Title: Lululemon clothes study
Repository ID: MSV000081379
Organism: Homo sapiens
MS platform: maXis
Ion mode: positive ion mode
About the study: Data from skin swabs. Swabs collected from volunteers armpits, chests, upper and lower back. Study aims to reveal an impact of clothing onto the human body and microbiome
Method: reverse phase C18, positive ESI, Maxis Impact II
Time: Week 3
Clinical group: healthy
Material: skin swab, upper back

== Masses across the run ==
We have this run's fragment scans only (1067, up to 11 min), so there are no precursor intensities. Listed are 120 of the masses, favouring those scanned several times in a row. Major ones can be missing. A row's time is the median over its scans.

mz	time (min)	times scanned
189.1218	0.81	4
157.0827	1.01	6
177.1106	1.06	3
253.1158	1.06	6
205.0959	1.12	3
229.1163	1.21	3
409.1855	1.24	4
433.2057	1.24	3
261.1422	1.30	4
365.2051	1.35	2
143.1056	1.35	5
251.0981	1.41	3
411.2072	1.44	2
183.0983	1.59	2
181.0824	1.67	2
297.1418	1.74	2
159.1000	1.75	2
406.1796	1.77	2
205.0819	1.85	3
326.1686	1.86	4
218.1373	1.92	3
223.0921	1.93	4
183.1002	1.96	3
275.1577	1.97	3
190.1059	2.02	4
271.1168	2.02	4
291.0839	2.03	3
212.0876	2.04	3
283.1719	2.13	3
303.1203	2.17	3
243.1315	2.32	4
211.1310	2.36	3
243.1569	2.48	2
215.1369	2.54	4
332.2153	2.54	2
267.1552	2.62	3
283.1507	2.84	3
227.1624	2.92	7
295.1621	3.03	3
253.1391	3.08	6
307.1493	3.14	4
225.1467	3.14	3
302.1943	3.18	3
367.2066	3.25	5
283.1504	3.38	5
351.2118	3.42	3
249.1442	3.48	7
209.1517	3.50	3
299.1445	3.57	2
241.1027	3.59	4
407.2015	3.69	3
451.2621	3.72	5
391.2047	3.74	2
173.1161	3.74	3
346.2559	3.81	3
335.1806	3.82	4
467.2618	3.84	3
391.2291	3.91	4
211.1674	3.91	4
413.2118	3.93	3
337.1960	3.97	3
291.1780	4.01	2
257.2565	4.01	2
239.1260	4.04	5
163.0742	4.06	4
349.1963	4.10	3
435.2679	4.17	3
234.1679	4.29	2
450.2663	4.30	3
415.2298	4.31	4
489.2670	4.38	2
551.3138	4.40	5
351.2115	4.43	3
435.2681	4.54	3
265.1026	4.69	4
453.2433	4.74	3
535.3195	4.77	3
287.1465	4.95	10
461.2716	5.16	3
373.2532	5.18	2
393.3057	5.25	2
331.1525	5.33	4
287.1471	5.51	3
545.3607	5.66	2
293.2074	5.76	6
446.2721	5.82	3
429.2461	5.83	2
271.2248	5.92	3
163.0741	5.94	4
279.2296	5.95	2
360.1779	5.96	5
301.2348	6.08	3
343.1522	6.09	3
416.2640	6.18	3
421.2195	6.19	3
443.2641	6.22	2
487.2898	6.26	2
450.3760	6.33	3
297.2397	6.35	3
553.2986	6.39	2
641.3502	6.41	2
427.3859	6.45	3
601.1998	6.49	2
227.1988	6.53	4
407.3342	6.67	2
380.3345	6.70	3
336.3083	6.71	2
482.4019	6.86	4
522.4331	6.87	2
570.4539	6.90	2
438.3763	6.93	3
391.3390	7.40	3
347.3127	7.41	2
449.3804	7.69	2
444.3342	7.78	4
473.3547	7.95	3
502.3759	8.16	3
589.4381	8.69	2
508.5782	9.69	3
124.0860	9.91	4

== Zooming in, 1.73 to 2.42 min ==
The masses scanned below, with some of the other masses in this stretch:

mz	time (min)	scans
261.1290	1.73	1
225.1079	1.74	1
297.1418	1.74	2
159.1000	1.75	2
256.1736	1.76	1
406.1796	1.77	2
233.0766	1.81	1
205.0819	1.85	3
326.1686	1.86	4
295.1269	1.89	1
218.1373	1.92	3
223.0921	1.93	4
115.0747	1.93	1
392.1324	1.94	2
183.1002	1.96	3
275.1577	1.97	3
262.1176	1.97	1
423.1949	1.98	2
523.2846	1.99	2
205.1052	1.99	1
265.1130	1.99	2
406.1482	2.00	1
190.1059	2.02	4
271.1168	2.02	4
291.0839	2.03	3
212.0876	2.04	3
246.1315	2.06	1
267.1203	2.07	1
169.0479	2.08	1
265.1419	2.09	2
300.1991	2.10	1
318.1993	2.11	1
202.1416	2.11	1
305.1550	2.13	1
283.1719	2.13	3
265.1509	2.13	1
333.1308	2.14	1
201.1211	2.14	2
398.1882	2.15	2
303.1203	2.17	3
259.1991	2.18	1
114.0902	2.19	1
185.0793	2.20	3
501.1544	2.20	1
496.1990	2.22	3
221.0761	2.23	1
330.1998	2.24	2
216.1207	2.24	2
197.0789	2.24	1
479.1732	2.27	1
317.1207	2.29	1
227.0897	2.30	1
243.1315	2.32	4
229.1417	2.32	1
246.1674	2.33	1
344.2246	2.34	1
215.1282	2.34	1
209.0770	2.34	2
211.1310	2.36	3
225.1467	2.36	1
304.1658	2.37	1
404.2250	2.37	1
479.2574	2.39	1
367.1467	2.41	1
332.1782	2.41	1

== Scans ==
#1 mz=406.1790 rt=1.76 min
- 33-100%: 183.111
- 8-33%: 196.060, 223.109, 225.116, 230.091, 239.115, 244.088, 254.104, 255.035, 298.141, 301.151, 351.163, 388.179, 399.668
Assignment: Ranked ion formulas (unconfirmed): C20H28N3O4S+, score 0.11.

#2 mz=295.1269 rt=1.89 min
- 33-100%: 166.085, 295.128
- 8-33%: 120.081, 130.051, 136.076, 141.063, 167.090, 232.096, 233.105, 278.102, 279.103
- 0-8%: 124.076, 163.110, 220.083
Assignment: Likely Glutamylphenylalanine, NC(CCC(=O)NC(Cc1ccccc1)C(=O)O)C(=O)O (C14H18N2O5, [M+H]+).
Candidates for C14H18N2O5 [M+H]+, with the chance of each:
Glutamylphenylalanine, NC(CCC(=O)NC(Cc1ccccc1)C(=O)O)C(=O)O: 79%
something else: 21%
Assigned peaks:
m/z 295.128 C14H19N2O5+ precursor
m/z 278.102 C14H16NO5+ loss of NH3
m/z 232.096 C13H14NO3+ loss of CH5NO2
m/z 166.085 C9H12NO2+ from *NC(Cc1ccccc1)C(=O)O
m/z 163.110 C6H15N2O3+ loss of C8H4O2
m/z 136.076 C8H10NO+ loss of C6H9NO4
m/z 130.051 C5H8NO3+ from *C(=O)CCC(N)C(=O)O
m/z 124.076 C7H10NO+ loss of C7H9NO4
m/z 120.081 C8H10N+ phenylalanine immonium

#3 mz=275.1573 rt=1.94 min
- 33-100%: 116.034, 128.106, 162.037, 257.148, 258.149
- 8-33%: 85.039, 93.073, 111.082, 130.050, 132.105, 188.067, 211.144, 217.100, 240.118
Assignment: Mass differences fit H2O to 257.148, H2O + NH3 to 240.118, CH2O2 + H2O to 211.144. Small ions: 85.039 C3H5N2O+.

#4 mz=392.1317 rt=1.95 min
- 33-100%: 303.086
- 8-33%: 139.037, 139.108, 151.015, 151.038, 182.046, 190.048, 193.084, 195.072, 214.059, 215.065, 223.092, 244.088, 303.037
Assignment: Ranked ion formulas (unconfirmed): C17H23NNaO8+, score 0.09.

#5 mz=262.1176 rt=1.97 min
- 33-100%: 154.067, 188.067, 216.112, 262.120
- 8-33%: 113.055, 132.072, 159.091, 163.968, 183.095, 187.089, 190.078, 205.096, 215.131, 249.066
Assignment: Best ion formula, uncertain: C13H16N3O3+. A better scan would help confirm this.

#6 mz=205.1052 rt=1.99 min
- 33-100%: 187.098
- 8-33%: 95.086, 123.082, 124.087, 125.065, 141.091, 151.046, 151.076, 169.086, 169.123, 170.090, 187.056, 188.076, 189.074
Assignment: Ion C9H17O5+, likely [M+H]+ of C9H16O5; structure open. A better scan would help confirm this.
Assigned peaks:
m/z 189.074 C8H13O5+ loss of CH4
m/z 187.098 C9H15O4+ loss of H2O
m/z 169.086 C9H13O3+ loss of 2 H2O
m/z 151.076 C9H11O2+ loss of 3 H2O
m/z 141.091 C8H13O2+ loss of CH2O2 + H2O
m/z 123.082 C8H11O+
m/z 95.086 C7H11+ loss of C2H6O5

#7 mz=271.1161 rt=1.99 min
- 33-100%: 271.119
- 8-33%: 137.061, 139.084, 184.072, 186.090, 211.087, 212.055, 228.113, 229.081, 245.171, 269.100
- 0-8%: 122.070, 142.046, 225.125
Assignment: Mass differences fit HNCO to 228.113.

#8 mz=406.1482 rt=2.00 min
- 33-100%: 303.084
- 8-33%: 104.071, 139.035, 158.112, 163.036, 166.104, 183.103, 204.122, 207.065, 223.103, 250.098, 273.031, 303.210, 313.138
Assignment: Small ions: 104.071 C4H10NO2+.

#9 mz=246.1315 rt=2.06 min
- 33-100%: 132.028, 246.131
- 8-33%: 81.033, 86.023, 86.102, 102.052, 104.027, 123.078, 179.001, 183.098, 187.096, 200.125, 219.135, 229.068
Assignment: Best ion formula, uncertain: C11H20NO5+. A better scan would help confirm this.
Assigned peaks:
m/z 246.131 C11H20NO5+ precursor
m/z 187.096 C9H15O4+ loss of C2H5NO
m/z 132.028 C4H6NO4+ loss of C7H14O
m/z 86.023 C3H4NO2+ loss of C8H16O3
m/z 81.033 C5H5O+ loss of C6H15NO4

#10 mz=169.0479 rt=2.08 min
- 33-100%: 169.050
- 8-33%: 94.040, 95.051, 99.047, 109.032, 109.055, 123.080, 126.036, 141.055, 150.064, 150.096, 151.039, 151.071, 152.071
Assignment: Best ion formula, uncertain: C8H9O4+. A better scan would help confirm this.

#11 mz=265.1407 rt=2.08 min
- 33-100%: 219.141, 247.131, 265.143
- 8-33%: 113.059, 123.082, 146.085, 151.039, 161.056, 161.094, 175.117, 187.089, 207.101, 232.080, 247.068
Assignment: Best ion formula, uncertain: C15H21O4+. A better scan would help confirm this. Much of the strong signal is not assigned to this ion.

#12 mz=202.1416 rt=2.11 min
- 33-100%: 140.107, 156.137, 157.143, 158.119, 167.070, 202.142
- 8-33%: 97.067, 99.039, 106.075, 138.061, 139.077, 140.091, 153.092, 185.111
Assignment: Best ion formula, uncertain: C10H20NO3+. A better scan would help confirm this.

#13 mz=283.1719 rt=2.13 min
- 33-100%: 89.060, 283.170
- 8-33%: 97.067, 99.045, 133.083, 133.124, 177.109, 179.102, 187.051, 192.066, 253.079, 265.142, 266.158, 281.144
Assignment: Small ions: 133.124 C7H17O2+, 89.060 C4H9O2+.

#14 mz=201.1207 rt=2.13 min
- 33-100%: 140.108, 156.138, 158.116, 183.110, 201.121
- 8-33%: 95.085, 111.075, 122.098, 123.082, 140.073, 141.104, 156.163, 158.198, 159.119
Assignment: Composition C9H17N2O3+; not identified further. A better scan would help confirm this.

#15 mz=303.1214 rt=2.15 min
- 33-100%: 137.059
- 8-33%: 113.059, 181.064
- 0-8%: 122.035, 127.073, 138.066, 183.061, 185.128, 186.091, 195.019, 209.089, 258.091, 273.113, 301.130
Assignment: Best ion formula, uncertain: C17H19O5+.
Assigned peaks:
m/z 273.113 C16H17O4+ loss of CH2O
m/z 181.064 C13H9O+ loss of C4H10O4
m/z 137.059 C8H9O2+ loss of C9H10O3
m/z 113.059 C6H9O2+ loss of C11H10O3

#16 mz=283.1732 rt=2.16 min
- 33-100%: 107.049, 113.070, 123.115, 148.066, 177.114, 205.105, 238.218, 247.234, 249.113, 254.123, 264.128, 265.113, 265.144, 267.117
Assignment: Best ion formula, uncertain: C12H27O7+. A better scan would help confirm this. Much of the strong signal is not assigned to this ion.

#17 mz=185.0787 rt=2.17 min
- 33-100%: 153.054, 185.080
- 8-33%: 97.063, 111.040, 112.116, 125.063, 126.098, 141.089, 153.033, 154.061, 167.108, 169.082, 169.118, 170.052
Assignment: Composition C9H13O4+; not identified further. A better scan would help confirm this.

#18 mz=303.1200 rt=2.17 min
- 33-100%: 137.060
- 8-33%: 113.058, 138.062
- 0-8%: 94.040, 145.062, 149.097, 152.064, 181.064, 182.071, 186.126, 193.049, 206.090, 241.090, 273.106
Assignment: Best ion formula, uncertain: C17H19O5+. A better scan would help confirm this.
Assigned peaks:
m/z 193.049 C10H9O4+ loss of C7H10O
m/z 181.064 C13H9O+ loss of C4H10O4
m/z 149.097 C10H13O+ loss of C7H6O4
m/z 137.060 C8H9O2+ loss of C9H10O3
m/z 113.058 C6H9O2+ loss of C11H10O3

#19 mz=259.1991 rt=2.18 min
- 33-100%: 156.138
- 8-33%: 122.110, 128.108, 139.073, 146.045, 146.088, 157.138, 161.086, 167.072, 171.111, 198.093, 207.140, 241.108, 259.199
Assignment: Ion C13H27N2O3+, likely [M+H]+ of C13H26N2O3; structure open. A better scan would help confirm this.
Assigned peaks:
m/z 259.199 C13H27N2O3+ precursor
m/z 171.111 C8H15N2O2+ loss of C5H12O
m/z 156.138 C9H18NO+ loss of C4H9NO2
m/z 128.108 C7H14NO+ loss of C6H13NO2

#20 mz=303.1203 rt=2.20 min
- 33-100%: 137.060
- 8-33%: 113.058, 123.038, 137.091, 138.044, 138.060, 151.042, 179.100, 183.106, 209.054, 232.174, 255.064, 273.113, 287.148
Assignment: Composition C17H19O5+; not identified further. A better scan would help confirm this.

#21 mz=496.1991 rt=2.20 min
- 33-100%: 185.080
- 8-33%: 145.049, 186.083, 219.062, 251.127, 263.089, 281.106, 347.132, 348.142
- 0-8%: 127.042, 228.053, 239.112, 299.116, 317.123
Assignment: Best ion formula, uncertain: C20H34NO13+.
Assigned peaks:
m/z 347.132 C15H23O9+ loss of C5H11NO4
m/z 317.123 C14H21O8+ loss of C6H13NO5
m/z 263.089 C14H15O5+
m/z 251.127 C14H19O4+
m/z 239.112 C9H19O7+
m/z 185.080 C9H13O4+
m/z 145.049 C6H9O4+

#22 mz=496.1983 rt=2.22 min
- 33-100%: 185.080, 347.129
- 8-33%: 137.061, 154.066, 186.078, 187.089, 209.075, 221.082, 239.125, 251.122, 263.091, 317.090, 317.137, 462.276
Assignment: Best ion formula, uncertain: C20H34NO13+. A better scan would help confirm this.
Assigned peaks:
m/z 317.137 C18H21O5+
m/z 317.090 C13H17O9+ loss of C7H17NO4
m/z 263.091 C14H15O5+
m/z 239.125 C13H19O4+
m/z 221.082 C12H13O4+
m/z 186.078 C8H12NO4+
m/z 185.080 C9H13O4+
m/z 154.066 C11H8N+
m/z 137.061 C8H9O2+

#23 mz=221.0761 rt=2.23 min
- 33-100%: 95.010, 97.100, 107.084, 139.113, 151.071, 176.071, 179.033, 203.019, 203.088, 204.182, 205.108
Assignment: Best ion formula, uncertain: C10H14NaO4+. This ion alone may not settle the call.

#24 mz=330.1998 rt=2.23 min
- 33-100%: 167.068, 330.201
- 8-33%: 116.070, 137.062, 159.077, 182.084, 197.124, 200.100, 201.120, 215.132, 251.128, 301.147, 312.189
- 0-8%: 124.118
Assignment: Mass differences fit H2O to 312.189. Small ions: 116.070 C5H10NO2+.

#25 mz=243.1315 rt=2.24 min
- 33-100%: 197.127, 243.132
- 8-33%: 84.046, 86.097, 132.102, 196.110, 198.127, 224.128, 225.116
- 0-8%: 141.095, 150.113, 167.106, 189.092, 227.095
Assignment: Ion C11H19N2O4+, likely [M+H]+ of C11H18N2O4; structure open. Likely class: Carboxylic acids and derivatives. A better scan would help confirm this.
Candidates for C11H18N2O4 [M+H]+, with the chance of each:
Pyroglutamylleucine, CC(C)CC(NC(=O)C1CCC(=O)N1)C(=O)O: 33%
PyroglutamylIsoleucine, CCC(C)C(NC(=O)C1CCC(=O)N1)C(=O)O: 7%
2-[(5-oxopyrrolidine-2-carbonyl)amino]hexanoic acid, CCCCC(NC(=O)C1CCC(=O)N1)C(=O)O: 5%
something else: 55%
Assigned peaks:
m/z 243.132 C11H19N2O4+ precursor
m/z 197.127 C10H17N2O2+ loss of CH2O2
m/z 167.106 C10H15O2+ loss of CH4N2O2
m/z 150.113 C6H16NO3+ loss of C5H3NO
m/z 132.102 C6H14NO2+ loss of C5H5NO2
m/z 86.097 C5H12N+ loss of C6H7NO4
m/z 84.046 C4H6NO+ loss of C7H13NO3

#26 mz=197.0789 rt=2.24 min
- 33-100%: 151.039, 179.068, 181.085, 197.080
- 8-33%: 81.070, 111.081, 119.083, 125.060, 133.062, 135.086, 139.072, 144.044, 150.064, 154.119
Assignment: Composition C10H13O4+; not identified further. A better scan would help confirm this.

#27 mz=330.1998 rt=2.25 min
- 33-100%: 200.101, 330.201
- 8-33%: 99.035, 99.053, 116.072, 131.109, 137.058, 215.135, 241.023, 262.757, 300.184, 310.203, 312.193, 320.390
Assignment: Small ions: 116.072 C5H10NO2+.

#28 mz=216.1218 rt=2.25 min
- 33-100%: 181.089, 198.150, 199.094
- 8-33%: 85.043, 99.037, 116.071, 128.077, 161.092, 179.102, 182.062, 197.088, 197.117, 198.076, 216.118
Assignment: Best ion formula, uncertain: C10H18NO4+. A better scan would help confirm this. Much of the strong signal is not assigned to this ion.

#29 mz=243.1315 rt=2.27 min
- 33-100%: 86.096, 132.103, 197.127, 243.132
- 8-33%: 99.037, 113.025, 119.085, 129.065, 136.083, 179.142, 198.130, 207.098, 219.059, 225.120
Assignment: Ion C11H19N2O4+, likely [M+H]+ of C11H18N2O4; structure open. A better scan would help confirm this.
Candidates for C11H18N2O4 [M+H]+, with the chance of each:
Pyroglutamylleucine, CC(C)CC(NC(=O)C1CCC(=O)N1)C(=O)O: 31%
PyroglutamylIsoleucine, CCC(C)C(NC(=O)C1CCC(=O)N1)C(=O)O: 9%
2-[(5-oxopyrrolidine-2-carbonyl)amino]hexanoic acid, CCCCC(NC(=O)C1CCC(=O)N1)C(=O)O: 3%
something else: 57%
Assigned peaks:
m/z 243.132 C11H19N2O4+ precursor
m/z 197.127 C10H17N2O2+ loss of CH2O2
m/z 132.103 C6H14NO2+ loss of C5H5NO2
m/z 129.065 C5H9N2O2+ loss of C6H10O2
m/z 119.085 C9H11+ loss of C2H8N2O4
m/z 113.025 C5H5O3+ loss of C6H14N2O
m/z 86.096 C5H12N+ loss of C6H7NO4

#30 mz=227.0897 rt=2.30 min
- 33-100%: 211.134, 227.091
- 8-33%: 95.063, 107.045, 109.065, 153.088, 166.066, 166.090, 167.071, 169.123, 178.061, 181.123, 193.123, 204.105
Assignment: Best ion formula, uncertain: C11H15O5+. A better scan would help confirm this. Much of the strong signal is not assigned to this ion.

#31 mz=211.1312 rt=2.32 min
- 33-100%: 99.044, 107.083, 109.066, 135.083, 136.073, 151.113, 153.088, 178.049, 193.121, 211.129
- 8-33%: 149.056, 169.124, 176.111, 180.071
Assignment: Composition C12H19O3+; not identified further. A better scan would help confirm this.

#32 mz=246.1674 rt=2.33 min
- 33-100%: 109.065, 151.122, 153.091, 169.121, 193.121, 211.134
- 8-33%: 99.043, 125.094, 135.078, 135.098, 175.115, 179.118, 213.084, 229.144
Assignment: Composition C12H24NO4+; not identified further. A better scan would help confirm this. Much of the strong signal is not assigned to this ion.

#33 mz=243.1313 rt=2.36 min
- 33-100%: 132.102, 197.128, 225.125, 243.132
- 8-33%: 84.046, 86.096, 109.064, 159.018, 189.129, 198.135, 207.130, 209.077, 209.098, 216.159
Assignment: Ion C11H19N2O4+, likely [M+H]+ of C11H18N2O4; structure open. A better scan would help confirm this.
Candidates for C11H18N2O4 [M+H]+, with the chance of each:
Pyroglutamylleucine, CC(C)CC(NC(=O)C1CCC(=O)N1)C(=O)O: 30%
PyroglutamylIsoleucine, CCC(C)C(NC(=O)C1CCC(=O)N1)C(=O)O: 7%
something else: 63%
Assigned peaks:
m/z 243.132 C11H19N2O4+ precursor
m/z 225.125 C11H17N2O3+ loss of H2O
m/z 197.128 C10H17N2O2+ loss of CH2O2
m/z 132.102 C6H14NO2+ loss of C5H5NO2
m/z 109.064 C7H9O+ loss of C4H10N2O3
m/z 86.096 C5H12N+ loss of C6H7NO4
m/z 84.046 C4H6NO+ loss of C7H13NO3

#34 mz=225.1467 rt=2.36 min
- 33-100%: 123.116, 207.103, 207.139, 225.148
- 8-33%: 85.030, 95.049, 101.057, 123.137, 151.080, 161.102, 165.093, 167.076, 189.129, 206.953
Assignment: Best ion formula, uncertain: C13H21O3+.

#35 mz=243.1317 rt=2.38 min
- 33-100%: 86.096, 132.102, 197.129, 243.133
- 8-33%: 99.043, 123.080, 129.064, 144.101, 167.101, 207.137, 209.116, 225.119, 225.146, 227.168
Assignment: Best ion formula, uncertain: C11H19N2O4+.
Candidates for C11H18N2O4 [M+H]+, with the chance of each:
Pyroglutamylleucine, CC(C)CC(NC(=O)C1CCC(=O)N1)C(=O)O: 31%
something else: 69%
Assigned peaks:
m/z 243.133 C11H19N2O4+ precursor
m/z 197.129 C10H17N2O2+ loss of CH2O2
m/z 167.101 C5H15N2O4+ loss of C6H4
m/z 144.101 C7H14NO2+ loss of C4H5NO2
m/z 132.102 C6H14NO2+ loss of C5H5NO2
m/z 123.080 C8H11O+ loss of C3H8N2O3
m/z 99.043 C5H7O2+ loss of C6H12N2O2
m/z 86.096 C5H12N+ loss of C6H7NO4

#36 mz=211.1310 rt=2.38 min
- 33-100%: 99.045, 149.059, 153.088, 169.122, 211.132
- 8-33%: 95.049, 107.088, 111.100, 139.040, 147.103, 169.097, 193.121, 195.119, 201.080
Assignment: Ion C12H19O3+, likely [M+H]+ of C12H18O3; structure open. A better scan would help confirm this.
Assigned peaks:
m/z 211.132 C12H19O3+ precursor
m/z 193.121 C12H17O2+ loss of H2O
m/z 169.122 C10H17O2+ loss of C2H2O
m/z 149.059 C9H9O2+
m/z 147.103 C7H15O3+ loss of C5H4
m/z 139.040 C7H7O3+ loss of C5H12
m/z 99.045 C5H7O2+ loss of C7H12O
m/z 95.049 C6H7O+ loss of C6H12O2

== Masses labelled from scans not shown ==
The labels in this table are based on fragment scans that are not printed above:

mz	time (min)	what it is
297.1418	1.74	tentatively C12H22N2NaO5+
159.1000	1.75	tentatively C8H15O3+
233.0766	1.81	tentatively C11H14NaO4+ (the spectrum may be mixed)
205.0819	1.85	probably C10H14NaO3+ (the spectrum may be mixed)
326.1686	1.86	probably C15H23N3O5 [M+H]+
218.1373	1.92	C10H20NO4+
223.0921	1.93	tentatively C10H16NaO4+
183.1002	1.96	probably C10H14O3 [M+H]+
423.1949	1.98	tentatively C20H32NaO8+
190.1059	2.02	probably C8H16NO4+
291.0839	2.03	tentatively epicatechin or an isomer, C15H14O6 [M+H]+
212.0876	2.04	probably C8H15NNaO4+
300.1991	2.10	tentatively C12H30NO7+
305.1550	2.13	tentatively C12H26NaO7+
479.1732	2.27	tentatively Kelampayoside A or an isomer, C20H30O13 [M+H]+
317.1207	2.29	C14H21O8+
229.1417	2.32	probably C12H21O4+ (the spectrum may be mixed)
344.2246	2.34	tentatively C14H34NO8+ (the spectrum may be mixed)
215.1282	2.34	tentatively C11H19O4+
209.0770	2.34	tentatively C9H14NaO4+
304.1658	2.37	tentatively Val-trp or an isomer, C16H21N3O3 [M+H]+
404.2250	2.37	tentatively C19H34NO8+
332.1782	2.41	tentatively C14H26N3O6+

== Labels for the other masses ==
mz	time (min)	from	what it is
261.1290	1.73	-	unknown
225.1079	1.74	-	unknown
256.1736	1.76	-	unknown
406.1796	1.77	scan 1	unknown
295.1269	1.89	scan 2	likely Glutamylphenylalanine, C14H18N2O5 [M+H]+
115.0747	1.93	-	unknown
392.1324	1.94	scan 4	unknown
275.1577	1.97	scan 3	unknown
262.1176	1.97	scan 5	tentatively C13H16N3O3+
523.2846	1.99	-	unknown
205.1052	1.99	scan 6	probably C9H16O5 [M+H]+
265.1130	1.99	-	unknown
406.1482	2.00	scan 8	unknown
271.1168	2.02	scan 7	unknown
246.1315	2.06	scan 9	tentatively C11H20NO5+
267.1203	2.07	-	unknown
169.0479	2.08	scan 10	tentatively C8H9O4+
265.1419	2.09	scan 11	tentatively C15H21O4+ (the spectrum may be mixed)
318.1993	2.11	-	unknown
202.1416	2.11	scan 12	tentatively C10H20NO3+
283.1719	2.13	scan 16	tentatively C12H27O7+ (the spectrum may be mixed)
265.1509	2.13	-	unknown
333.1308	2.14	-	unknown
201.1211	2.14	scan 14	probably C9H17N2O3+
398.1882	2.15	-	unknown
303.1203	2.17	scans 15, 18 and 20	tentatively C17H19O5+
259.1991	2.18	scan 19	probably C13H26N2O3 [M+H]+
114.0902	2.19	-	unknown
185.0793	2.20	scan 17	probably C9H13O4+
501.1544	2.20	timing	probably [M+Na]+ of the molecule that gives 479.1732 (tentatively Kelampayoside A or an isomer)
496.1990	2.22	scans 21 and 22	tentatively C20H34NO13+
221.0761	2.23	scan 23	tentatively C10H14NaO4+
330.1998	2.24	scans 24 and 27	unknown
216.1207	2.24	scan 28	tentatively C10H18NO4+ (the spectrum may be mixed)
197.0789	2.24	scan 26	probably C10H13O4+
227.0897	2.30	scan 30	tentatively C11H15O5+ (the spectrum may be mixed)
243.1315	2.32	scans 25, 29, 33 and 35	probably C11H18N2O4 [M+H]+
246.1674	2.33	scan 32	probably C12H24NO4+ (the spectrum may be mixed)
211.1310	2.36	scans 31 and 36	probably C12H18O3 [M+H]+
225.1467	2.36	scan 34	tentatively C13H21O3+
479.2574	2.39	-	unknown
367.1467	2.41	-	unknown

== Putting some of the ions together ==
- At 2.27 min, 2 masses probably come from one molecule, tentatively Kelampayoside A or an isomer (C20H30O13): 479.1732 [M+H]+ and 501.1544 [M+Na]+.